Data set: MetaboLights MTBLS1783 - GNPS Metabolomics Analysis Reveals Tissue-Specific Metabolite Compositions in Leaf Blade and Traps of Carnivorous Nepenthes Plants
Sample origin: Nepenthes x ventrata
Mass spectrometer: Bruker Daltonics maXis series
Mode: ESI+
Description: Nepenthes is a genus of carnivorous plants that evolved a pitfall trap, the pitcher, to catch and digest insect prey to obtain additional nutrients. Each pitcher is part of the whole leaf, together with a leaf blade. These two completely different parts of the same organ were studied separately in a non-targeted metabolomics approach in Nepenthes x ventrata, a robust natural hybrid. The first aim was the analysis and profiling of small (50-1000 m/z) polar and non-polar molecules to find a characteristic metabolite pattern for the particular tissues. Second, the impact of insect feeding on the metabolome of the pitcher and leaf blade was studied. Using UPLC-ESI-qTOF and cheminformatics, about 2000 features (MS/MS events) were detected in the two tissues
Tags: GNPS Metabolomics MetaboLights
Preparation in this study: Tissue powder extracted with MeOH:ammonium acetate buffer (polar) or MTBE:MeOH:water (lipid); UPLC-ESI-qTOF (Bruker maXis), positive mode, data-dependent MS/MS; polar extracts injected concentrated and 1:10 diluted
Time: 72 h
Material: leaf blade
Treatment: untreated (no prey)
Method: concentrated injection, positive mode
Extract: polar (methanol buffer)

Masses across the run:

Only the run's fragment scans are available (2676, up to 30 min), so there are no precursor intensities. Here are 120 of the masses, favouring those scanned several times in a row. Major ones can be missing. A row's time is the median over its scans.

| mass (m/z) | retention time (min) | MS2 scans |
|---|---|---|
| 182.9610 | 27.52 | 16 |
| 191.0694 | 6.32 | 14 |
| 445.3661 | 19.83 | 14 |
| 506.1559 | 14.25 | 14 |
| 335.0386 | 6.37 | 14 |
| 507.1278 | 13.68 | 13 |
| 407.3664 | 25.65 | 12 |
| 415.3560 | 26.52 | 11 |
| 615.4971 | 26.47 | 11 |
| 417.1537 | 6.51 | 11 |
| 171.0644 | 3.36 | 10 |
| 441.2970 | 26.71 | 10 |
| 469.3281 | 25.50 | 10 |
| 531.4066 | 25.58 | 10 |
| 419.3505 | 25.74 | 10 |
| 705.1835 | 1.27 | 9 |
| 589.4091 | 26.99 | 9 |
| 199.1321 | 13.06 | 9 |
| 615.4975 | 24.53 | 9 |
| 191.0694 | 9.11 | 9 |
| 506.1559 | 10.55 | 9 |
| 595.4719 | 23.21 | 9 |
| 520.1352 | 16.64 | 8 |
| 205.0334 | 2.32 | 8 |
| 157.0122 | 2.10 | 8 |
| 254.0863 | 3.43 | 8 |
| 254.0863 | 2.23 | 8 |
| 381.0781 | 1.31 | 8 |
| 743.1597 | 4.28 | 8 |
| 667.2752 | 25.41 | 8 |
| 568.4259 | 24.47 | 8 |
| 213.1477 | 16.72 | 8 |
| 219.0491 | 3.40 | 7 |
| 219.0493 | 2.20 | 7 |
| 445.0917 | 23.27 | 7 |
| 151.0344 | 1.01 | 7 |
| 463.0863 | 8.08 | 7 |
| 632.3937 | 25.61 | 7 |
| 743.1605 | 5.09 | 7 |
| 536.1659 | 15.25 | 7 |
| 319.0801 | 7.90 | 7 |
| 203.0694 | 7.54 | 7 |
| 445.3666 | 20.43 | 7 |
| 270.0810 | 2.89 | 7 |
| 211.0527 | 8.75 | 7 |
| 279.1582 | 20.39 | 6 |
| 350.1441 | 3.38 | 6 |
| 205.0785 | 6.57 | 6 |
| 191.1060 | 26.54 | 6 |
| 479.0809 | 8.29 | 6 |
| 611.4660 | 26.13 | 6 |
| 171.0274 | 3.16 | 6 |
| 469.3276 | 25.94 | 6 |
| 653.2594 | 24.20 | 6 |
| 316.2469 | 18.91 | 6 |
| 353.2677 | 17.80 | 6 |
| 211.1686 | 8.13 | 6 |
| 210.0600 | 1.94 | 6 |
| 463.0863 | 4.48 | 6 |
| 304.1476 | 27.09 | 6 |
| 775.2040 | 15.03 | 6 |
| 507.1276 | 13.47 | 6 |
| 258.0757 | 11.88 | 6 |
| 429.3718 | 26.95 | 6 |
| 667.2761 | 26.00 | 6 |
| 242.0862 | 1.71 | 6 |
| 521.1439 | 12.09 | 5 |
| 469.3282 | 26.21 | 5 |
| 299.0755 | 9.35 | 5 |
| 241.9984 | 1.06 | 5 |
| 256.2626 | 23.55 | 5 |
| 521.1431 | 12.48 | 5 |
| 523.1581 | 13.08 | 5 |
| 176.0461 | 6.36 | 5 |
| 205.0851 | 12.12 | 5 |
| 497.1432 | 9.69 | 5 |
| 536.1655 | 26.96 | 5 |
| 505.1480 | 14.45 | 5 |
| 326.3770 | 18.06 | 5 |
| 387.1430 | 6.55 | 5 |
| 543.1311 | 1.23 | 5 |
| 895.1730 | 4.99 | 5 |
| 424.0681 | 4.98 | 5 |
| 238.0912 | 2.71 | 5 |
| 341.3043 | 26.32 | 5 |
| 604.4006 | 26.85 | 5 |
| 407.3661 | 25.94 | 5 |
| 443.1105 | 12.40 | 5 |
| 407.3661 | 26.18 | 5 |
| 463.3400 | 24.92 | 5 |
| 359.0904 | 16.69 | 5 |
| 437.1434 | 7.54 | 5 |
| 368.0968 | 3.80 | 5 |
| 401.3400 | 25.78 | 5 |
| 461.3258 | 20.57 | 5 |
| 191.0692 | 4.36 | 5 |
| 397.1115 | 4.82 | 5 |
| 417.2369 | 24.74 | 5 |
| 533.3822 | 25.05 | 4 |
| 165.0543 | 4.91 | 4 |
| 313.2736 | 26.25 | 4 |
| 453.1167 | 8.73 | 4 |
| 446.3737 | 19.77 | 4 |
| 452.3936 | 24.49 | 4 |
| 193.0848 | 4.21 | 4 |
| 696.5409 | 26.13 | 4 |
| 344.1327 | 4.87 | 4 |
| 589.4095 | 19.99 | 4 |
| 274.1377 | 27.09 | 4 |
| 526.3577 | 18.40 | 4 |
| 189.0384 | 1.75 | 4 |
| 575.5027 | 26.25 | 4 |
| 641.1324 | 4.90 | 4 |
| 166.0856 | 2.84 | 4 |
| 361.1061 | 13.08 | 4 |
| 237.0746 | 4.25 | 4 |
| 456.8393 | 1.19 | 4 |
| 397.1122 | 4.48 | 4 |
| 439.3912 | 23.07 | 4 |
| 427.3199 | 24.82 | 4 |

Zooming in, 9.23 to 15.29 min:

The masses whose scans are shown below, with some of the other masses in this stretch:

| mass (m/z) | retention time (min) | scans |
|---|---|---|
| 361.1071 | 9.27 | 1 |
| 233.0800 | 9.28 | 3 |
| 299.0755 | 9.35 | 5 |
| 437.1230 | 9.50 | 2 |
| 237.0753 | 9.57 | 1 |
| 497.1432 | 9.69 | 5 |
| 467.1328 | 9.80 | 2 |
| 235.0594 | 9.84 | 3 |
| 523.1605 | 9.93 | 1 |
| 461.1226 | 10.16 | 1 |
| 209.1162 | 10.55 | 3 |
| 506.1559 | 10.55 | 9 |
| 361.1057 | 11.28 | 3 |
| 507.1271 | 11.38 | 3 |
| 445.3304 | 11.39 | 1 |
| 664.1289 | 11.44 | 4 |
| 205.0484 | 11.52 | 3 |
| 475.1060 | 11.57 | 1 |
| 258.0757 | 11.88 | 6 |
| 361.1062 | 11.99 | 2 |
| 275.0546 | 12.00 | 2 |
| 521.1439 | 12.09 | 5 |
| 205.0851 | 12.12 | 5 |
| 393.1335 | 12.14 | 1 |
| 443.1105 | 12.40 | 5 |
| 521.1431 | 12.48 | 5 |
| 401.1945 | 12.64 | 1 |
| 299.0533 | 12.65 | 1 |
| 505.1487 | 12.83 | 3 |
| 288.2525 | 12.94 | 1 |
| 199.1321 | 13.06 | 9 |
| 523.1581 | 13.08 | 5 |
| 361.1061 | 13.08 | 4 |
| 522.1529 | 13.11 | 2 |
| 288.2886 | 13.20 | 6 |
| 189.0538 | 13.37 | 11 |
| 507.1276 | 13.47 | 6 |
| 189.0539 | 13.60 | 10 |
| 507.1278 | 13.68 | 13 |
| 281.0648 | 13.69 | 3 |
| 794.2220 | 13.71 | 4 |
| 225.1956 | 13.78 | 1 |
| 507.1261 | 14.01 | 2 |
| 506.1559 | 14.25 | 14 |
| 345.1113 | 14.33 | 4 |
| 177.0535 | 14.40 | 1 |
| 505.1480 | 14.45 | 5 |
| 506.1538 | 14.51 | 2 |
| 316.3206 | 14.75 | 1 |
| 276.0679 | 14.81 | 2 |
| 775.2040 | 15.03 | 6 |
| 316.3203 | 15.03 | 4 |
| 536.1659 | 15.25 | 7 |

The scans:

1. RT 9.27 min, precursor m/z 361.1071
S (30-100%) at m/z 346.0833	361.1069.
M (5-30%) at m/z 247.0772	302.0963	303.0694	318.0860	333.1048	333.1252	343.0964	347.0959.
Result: Composition C22H17O5+; not identified further. This scan alone may not settle the call.

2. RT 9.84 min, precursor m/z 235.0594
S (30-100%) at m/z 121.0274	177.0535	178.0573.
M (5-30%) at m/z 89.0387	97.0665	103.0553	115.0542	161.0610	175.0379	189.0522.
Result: Composition C12H11O5+; not identified further.

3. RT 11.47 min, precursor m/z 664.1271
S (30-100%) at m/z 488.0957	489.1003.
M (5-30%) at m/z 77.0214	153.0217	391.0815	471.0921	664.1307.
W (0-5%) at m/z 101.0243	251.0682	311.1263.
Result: Ion formula probably C32H26NO15+.
Peak formulas, by exact mass:
664.1307: C32H26NO15+ (precursor)
488.0957: C26H18NO9+
471.0921: C23H19O11+
391.0815: C22H15O7+
311.1263: C19H19O4+

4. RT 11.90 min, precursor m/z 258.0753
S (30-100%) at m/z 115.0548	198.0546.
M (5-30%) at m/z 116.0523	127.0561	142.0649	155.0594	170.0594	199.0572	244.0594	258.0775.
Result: Likely formula C14H11NO4 ([M+H]+, ion C14H12NO4+).
Peak formulas, by exact mass:
258.0775: C14H12NO4+ (precursor)
244.0594: C13H10NO4+ (CH2 lost)
198.0546: C12H8NO2+ (C2H4O2 lost)
170.0594: C11H8NO+ (C3H4O3 lost)
142.0649: C10H8N+
115.0548: C9H7+

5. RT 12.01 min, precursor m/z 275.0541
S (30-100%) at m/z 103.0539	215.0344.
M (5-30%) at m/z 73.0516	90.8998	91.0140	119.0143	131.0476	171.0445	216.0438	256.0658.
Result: Composition C14H11O6+; not identified further.
Peak formulas, by exact mass:
215.0344: C12H7O4+ (C2H4O2 lost)
171.0445: C11H7O2+
103.0539: C8H7+

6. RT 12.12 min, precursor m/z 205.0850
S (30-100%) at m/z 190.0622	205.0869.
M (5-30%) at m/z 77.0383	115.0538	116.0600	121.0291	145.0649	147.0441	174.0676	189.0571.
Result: Composition C12H13O3+; not identified further.
Peak formulas, by exact mass:
205.0869: C12H13O3+ (precursor)
190.0622: C11H10O3+•
174.0676: C11H10O2+•
147.0441: C9H7O2+ (C3H6O lost)
145.0649: C10H9O+ (C2H4O2 lost)
121.0291: C7H5O2+ (C5H8O lost)
115.0538: C9H7+ (C3H6O3 lost)
77.0383: C6H5+

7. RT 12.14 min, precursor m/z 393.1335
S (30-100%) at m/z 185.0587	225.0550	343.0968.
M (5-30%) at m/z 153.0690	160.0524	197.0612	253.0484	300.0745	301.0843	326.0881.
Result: Ion formula probably C23H21O6+. This scan alone may not settle the call.
Peak formulas, by exact mass:
343.0968: C22H15O4+
301.0843: C20H13O3+ (C3H8O3 lost)
253.0484: C15H9O4+
225.0550: C14H9O3+
185.0587: C12H9O2+
160.0524: C10H8O2+•
153.0690: C12H9+

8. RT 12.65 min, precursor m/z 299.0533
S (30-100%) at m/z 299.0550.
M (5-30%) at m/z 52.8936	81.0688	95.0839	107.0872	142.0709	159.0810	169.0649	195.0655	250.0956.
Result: Composition C16H11O6+; not identified further. This scan alone may not settle the call.

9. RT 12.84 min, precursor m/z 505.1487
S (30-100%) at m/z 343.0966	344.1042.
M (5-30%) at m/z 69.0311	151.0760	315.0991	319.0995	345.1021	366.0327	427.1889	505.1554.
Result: Mass differences fit C6H10O5 to 343.0966.

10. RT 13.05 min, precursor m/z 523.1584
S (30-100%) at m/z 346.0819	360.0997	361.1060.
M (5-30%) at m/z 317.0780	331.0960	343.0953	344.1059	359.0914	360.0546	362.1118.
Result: Ion formula probably C28H27O10+.
Peak formulas, by exact mass:
361.1060: C22H17O5+
360.0997: C22H16O5+•
359.0914: C22H15O5+
346.0819: C21H14O5+•
343.0953: C22H15O4+
331.0960: C21H15O4+

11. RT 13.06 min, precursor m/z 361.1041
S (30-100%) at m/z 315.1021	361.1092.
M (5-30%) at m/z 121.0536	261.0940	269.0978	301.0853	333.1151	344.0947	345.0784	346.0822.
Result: Unknown.

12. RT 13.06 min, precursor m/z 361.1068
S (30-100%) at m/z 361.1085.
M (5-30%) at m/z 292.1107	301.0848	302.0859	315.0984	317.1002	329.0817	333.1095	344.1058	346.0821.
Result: Ion formula probably C22H17O5+. This scan alone may not settle the call.

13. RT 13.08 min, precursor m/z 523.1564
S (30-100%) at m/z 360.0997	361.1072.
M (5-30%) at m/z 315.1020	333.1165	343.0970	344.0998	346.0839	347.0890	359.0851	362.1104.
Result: Ion formula probably C28H27O10+.
Peak formulas, by exact mass:
361.1072: C22H17O5+
360.0997: C22H16O5+•
346.0839: C21H14O5+•
343.0970: C22H15O4+
315.1020: C21H15O3+

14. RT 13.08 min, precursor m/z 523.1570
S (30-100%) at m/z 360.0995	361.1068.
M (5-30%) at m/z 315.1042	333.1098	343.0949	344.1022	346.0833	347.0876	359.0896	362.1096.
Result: Ion formula probably C28H27O10+.
Peak formulas, by exact mass:
361.1068: C22H17O5+
360.0995: C22H16O5+•
359.0896: C22H15O5+
346.0833: C21H14O5+•
344.1022: C22H16O4+•
343.0949: C22H15O4+

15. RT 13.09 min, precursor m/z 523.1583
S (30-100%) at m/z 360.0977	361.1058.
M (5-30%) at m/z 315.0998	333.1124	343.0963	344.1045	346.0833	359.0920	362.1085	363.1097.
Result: Ion formula probably C28H27O10+.
Peak formulas, by exact mass:
361.1058: C22H17O5+
360.0977: C22H16O5+•
359.0920: C22H15O5+
346.0833: C21H14O5+•
344.1045: C22H16O4+•
343.0963: C22H15O4+
333.1124: C21H17O4+
315.0998: C21H15O3+

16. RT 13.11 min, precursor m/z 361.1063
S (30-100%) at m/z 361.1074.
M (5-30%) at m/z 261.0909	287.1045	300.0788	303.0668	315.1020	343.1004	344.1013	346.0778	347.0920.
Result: Ion formula probably C22H17O5+.

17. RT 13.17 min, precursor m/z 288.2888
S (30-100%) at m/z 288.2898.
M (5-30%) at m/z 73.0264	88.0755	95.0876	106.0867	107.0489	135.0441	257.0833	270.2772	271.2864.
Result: Composition C17H38NO2+; not identified further.

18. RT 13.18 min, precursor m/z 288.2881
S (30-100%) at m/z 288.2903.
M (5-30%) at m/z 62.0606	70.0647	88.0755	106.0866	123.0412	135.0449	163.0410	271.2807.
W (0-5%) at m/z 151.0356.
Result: Composition C17H38NO2+; not identified further.

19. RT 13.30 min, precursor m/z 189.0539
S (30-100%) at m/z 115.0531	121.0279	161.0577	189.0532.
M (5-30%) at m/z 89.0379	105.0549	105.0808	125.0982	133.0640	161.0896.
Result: [M+H]+ of C11H8O3; a weak lead is Plumbagin, CC1=CC(=O)c2c(O)cccc2C1=O or something close to it. This scan alone may not settle the call.
Candidates for C11H8O3 [M+H]+, with the chance of each:
0.30 Plumbagin, CC1=CC(=O)c2c(O)cccc2C1=O
0.06 Isoplumbagin, CC1=CC(=O)c2cccc(O)c2C1=O
0.64 something else
Peak formulas, by exact mass:
189.0532: C11H9O3+ (precursor)
133.0640: C9H9O+ (C2O2 lost)
121.0279: C7H5O2+ (C4H4O lost)
115.0531: C9H7+ (C2H2O3 lost)
89.0379: C7H5+

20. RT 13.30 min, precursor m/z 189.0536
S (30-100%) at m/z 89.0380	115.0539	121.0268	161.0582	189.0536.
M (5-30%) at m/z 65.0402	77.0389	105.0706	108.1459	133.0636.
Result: Composition C11H9O3+; not identified further. This scan alone may not settle the call.

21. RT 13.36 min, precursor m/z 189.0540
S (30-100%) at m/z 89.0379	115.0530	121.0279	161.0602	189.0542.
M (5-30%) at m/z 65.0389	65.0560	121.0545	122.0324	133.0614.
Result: [M+H]+ of C11H8O3; a weak lead is Plumbagin, CC1=CC(=O)c2c(O)cccc2C1=O or something close to it. This scan alone may not settle the call.
Candidates for C11H8O3 [M+H]+, with the chance of each:
0.30 Plumbagin, CC1=CC(=O)c2c(O)cccc2C1=O
0.06 Isoplumbagin, CC1=CC(=O)c2cccc(O)c2C1=O
0.64 something else
Peak formulas, by exact mass:
189.0542: C11H9O3+ (precursor)
161.0602: C10H9O2+ (CO lost)
121.0279: C7H5O2+ (C4H4O lost)
89.0379: C7H5+
65.0389: C5H5+

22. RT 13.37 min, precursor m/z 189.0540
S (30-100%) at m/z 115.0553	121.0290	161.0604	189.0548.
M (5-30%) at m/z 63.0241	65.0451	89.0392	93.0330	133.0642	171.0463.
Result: [M+H]+ of C11H8O3; a weak lead is Plumbagin, CC1=CC(=O)c2c(O)cccc2C1=O or something close to it. This scan alone may not settle the call.
Candidates for C11H8O3 [M+H]+, with the chance of each:
0.30 Plumbagin, CC1=CC(=O)c2c(O)cccc2C1=O
0.06 Isoplumbagin, CC1=CC(=O)c2cccc(O)c2C1=O
0.64 something else
Peak formulas, by exact mass:
189.0548: C11H9O3+ (precursor)
161.0604: C10H9O2+ (CO lost)
133.0642: C9H9O+ (C2O2 lost)
121.0290: C7H5O2+ (C4H4O lost)
93.0330: C6H5O+ (C5H4O2 lost)
89.0392: C7H5+

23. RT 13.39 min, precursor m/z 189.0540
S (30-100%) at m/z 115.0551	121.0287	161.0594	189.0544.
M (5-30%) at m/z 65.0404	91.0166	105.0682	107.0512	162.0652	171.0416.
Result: Composition C11H9O3+; not identified further. This scan alone may not settle the call.

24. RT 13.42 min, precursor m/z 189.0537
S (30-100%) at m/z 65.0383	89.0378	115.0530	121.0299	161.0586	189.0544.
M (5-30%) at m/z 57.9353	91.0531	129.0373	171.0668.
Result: [M+H]+ of C11H8O3; a weak lead is Plumbagin, CC1=CC(=O)c2c(O)cccc2C1=O or something close to it. This scan alone may not settle the call.
Candidates for C11H8O3 [M+H]+, with the chance of each:
0.30 Plumbagin, CC1=CC(=O)c2c(O)cccc2C1=O
0.06 Isoplumbagin, CC1=CC(=O)c2cccc(O)c2C1=O
0.64 something else
Peak formulas, by exact mass:
189.0544: C11H9O3+ (precursor)
161.0586: C10H9O2+ (CO lost)
89.0378: C7H5+
65.0383: C5H5+

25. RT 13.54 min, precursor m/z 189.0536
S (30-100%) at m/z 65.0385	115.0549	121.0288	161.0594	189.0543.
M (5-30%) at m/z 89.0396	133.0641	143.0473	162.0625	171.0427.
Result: [M+H]+ of C11H8O3; a weak lead is Plumbagin, CC1=CC(=O)c2c(O)cccc2C1=O or something close to it. This scan alone may not settle the call.
Candidates for C11H8O3 [M+H]+, with the chance of each:
0.30 Plumbagin, CC1=CC(=O)c2c(O)cccc2C1=O
0.06 Isoplumbagin, CC1=CC(=O)c2cccc(O)c2C1=O
0.64 something else
Peak formulas, by exact mass:
189.0543: C11H9O3+ (precursor)
161.0594: C10H9O2+ (CO lost)
133.0641: C9H9O+ (C2O2 lost)
121.0288: C7H5O2+ (C4H4O lost)
115.0549: C9H7+ (C2H2O3 lost)
65.0385: C5H5+

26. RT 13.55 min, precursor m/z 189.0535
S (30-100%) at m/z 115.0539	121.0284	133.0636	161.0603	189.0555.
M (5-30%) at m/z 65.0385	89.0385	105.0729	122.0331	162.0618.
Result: [M+H]+ of C11H8O3; a weak lead is Plumbagin, CC1=CC(=O)c2c(O)cccc2C1=O or something close to it. This scan alone may not settle the call.
Candidates for C11H8O3 [M+H]+, with the chance of each:
0.30 Plumbagin, CC1=CC(=O)c2c(O)cccc2C1=O
0.06 Isoplumbagin, CC1=CC(=O)c2cccc(O)c2C1=O
0.64 something else
Peak formulas, by exact mass:
189.0555: C11H9O3+ (precursor)
161.0603: C10H9O2+ (CO lost)
133.0636: C9H9O+ (C2O2 lost)
121.0284: C7H5O2+ (C4H4O lost)
115.0539: C9H7+ (C2H2O3 lost)
89.0385: C7H5+
65.0385: C5H5+

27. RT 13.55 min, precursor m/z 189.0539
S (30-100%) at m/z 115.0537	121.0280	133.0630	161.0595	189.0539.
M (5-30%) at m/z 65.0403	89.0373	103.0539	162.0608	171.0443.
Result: [M+H]+ of C11H8O3; a weak lead is Plumbagin, CC1=CC(=O)c2c(O)cccc2C1=O or something close to it. This scan alone may not settle the call.
Candidates for C11H8O3 [M+H]+, with the chance of each:
0.30 Plumbagin, CC1=CC(=O)c2c(O)cccc2C1=O
0.06 Isoplumbagin, CC1=CC(=O)c2cccc(O)c2C1=O
0.64 something else
Peak formulas, by exact mass:
189.0539: C11H9O3+ (precursor)
171.0443: C11H7O2+ (H2O lost)
161.0595: C10H9O2+ (CO lost)
121.0280: C7H5O2+ (C4H4O lost)
115.0537: C9H7+ (C2H2O3 lost)
103.0539: C8H7+ (C3H2O3 lost)

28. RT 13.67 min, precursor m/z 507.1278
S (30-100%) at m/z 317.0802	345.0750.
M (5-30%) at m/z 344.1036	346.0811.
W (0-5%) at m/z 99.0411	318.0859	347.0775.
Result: Mass differences fit C6H10O5 to 345.0750.

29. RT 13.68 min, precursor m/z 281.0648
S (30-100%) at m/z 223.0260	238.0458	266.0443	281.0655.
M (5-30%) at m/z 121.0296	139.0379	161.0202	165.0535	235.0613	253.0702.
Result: Ion formula probably C13H13O7+.

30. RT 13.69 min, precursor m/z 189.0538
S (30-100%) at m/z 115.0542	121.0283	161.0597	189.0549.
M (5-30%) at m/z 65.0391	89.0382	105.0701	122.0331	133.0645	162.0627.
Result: Formula C11H8O3, ion [M+H]+. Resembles Plumbagin (CC1=CC(=O)c2c(O)cccc2C1=O) but not peak for peak; possibly an isomer. Belongs to Benzenoids / Naphthalenes.
Peak formulas, by exact mass:
189.0549: C11H9O3+ (precursor)
161.0597: C10H9O2+ (CO lost)
133.0645: C9H9O+ (C2O2 lost)
121.0283: C7H5O2+ (C4H4O lost)
115.0542: C9H7+ (C2H2O3 lost)

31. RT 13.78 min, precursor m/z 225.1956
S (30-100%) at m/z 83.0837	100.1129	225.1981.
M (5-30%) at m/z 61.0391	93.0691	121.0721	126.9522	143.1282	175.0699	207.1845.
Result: Mass differences fit H2O to 207.1845. By mass alone: 93.0691 C7H9+.

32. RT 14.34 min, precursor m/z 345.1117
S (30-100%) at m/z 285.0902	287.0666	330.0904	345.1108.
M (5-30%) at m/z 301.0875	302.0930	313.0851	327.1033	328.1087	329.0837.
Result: Composition C22H17O4+; not identified further. This scan alone may not settle the call.

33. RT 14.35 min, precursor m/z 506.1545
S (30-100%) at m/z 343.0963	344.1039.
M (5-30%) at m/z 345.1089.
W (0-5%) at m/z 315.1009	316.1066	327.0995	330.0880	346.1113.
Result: Mass differences fit C6H10O5 to 344.1039. Ranked ion formulas (unconfirmed): C24H29NO9P+, score 0.11.

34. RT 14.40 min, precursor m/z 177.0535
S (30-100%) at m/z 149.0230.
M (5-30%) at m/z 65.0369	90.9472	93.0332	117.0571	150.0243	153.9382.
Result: Likely formula C10H8O3 ([M+H]+, ion C10H9O3+).
Candidates for C10H10O4 [M+H-H2O]+, with the chance of each:
0.17 Monoethyl phthalate, CCOC(=O)c1ccccc1C(=O)O
0.83 something else
Peak formulas, by exact mass:
149.0230: C8H5O3+ (C2H4 lost)
93.0332: C6H5O+ (C4H4O2 lost)

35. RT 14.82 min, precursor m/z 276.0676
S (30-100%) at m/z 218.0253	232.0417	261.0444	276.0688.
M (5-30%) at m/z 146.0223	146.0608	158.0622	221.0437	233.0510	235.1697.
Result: Ion formula probably C14H14NO3S+.
Peak formulas, by exact mass:
276.0688: C14H14NO3S+ (precursor)
261.0444: C13H11NO3S+•
233.0510: C12H11NO2S+•
232.0417: C12H10NO2S+ (C2H4O lost)
146.0608: C9H8NO+

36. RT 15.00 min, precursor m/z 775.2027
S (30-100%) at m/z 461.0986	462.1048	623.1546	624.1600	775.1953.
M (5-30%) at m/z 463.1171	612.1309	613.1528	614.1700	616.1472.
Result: Mass differences fit C6H10O5 to 613.1528.

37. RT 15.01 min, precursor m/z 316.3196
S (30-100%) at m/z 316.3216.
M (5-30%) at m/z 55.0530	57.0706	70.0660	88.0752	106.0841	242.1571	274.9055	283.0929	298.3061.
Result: Likely formula C19H41NO2 ([M+H]+, ion C19H42NO2+).

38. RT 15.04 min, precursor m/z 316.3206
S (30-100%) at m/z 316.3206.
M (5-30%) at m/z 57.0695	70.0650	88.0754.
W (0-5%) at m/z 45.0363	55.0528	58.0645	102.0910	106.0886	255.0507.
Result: Composition C19H42NO2+; not identified further. This scan alone may not settle the call.
Peak formulas, by exact mass:
316.3206: C19H42NO2+ (precursor)
57.0695: C4H9+

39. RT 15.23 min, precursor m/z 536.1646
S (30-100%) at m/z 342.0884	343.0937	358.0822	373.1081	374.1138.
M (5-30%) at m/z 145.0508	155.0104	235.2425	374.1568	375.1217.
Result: Mass differences fit C6H10O5 to 374.1138. By mass alone: 145.0508 C7H5N4+.

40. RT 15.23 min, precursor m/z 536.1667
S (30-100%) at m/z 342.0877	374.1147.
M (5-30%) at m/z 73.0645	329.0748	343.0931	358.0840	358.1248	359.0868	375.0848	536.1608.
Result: Mass differences fit C6H10O5 to 374.1147. By mass alone: 73.0645 C4H9O+.

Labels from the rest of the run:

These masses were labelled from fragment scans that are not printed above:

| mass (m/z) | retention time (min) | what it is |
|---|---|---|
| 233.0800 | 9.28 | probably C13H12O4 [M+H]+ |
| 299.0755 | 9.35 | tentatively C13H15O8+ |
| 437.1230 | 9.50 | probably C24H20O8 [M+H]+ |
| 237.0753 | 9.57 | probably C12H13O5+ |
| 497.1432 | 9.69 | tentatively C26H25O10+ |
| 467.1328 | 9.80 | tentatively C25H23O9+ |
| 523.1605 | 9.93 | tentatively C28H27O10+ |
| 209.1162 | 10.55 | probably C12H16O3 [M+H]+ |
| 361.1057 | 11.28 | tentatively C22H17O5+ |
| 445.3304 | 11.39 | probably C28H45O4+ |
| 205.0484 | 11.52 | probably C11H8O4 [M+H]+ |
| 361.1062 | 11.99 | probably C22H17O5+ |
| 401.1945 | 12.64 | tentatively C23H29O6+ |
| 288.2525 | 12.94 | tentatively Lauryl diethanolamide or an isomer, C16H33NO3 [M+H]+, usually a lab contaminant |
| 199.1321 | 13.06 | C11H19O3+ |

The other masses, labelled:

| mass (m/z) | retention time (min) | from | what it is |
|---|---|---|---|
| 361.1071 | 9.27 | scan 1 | probably C22H17O5+ |
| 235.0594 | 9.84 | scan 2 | probably C12H11O5+ |
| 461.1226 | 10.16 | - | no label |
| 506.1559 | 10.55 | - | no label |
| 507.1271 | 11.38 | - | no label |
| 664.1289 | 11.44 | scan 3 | tentatively C32H26NO15+ |
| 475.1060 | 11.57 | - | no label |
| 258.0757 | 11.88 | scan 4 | probably C14H11NO4 [M+H]+ |
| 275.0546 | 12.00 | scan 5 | C14H11O6+ |
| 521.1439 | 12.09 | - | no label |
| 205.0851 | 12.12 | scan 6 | C12H13O3+ |
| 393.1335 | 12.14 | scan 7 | tentatively C23H21O6+ |
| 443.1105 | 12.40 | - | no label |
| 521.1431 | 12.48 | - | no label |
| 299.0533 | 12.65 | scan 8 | probably C16H11O6+ |
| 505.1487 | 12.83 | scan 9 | no label |
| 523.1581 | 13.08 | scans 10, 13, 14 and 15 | tentatively C28H27O10+ |
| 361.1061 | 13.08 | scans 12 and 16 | tentatively C22H17O5+ |
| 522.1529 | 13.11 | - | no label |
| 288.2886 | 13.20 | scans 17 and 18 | probably C17H38NO2+ |
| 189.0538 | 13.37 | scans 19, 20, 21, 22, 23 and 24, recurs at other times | tentatively Plumbagin or an isomer, C11H8O3 [M+H]+ (perhaps background, or a peak's tail) |
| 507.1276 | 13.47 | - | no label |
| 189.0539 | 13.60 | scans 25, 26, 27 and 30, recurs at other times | tentatively Plumbagin or an isomer, C11H8O3 [M+H]+ (perhaps background, or a peak's tail) |
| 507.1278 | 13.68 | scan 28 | no label |
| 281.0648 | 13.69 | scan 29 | tentatively C13H13O7+ |
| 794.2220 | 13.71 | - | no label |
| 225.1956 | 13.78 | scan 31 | no label |
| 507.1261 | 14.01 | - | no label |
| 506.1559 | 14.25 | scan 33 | no label |
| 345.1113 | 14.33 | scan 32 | probably C22H17O4+ |
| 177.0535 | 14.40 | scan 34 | probably C10H8O3 [M+H]+ |
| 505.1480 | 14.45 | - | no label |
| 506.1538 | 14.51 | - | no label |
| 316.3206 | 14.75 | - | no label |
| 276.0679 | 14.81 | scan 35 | tentatively C14H14NO3S+ |
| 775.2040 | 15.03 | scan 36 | no label |
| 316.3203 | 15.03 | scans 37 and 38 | probably C19H41NO2 [M+H]+ |
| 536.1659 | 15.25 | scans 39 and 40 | no label |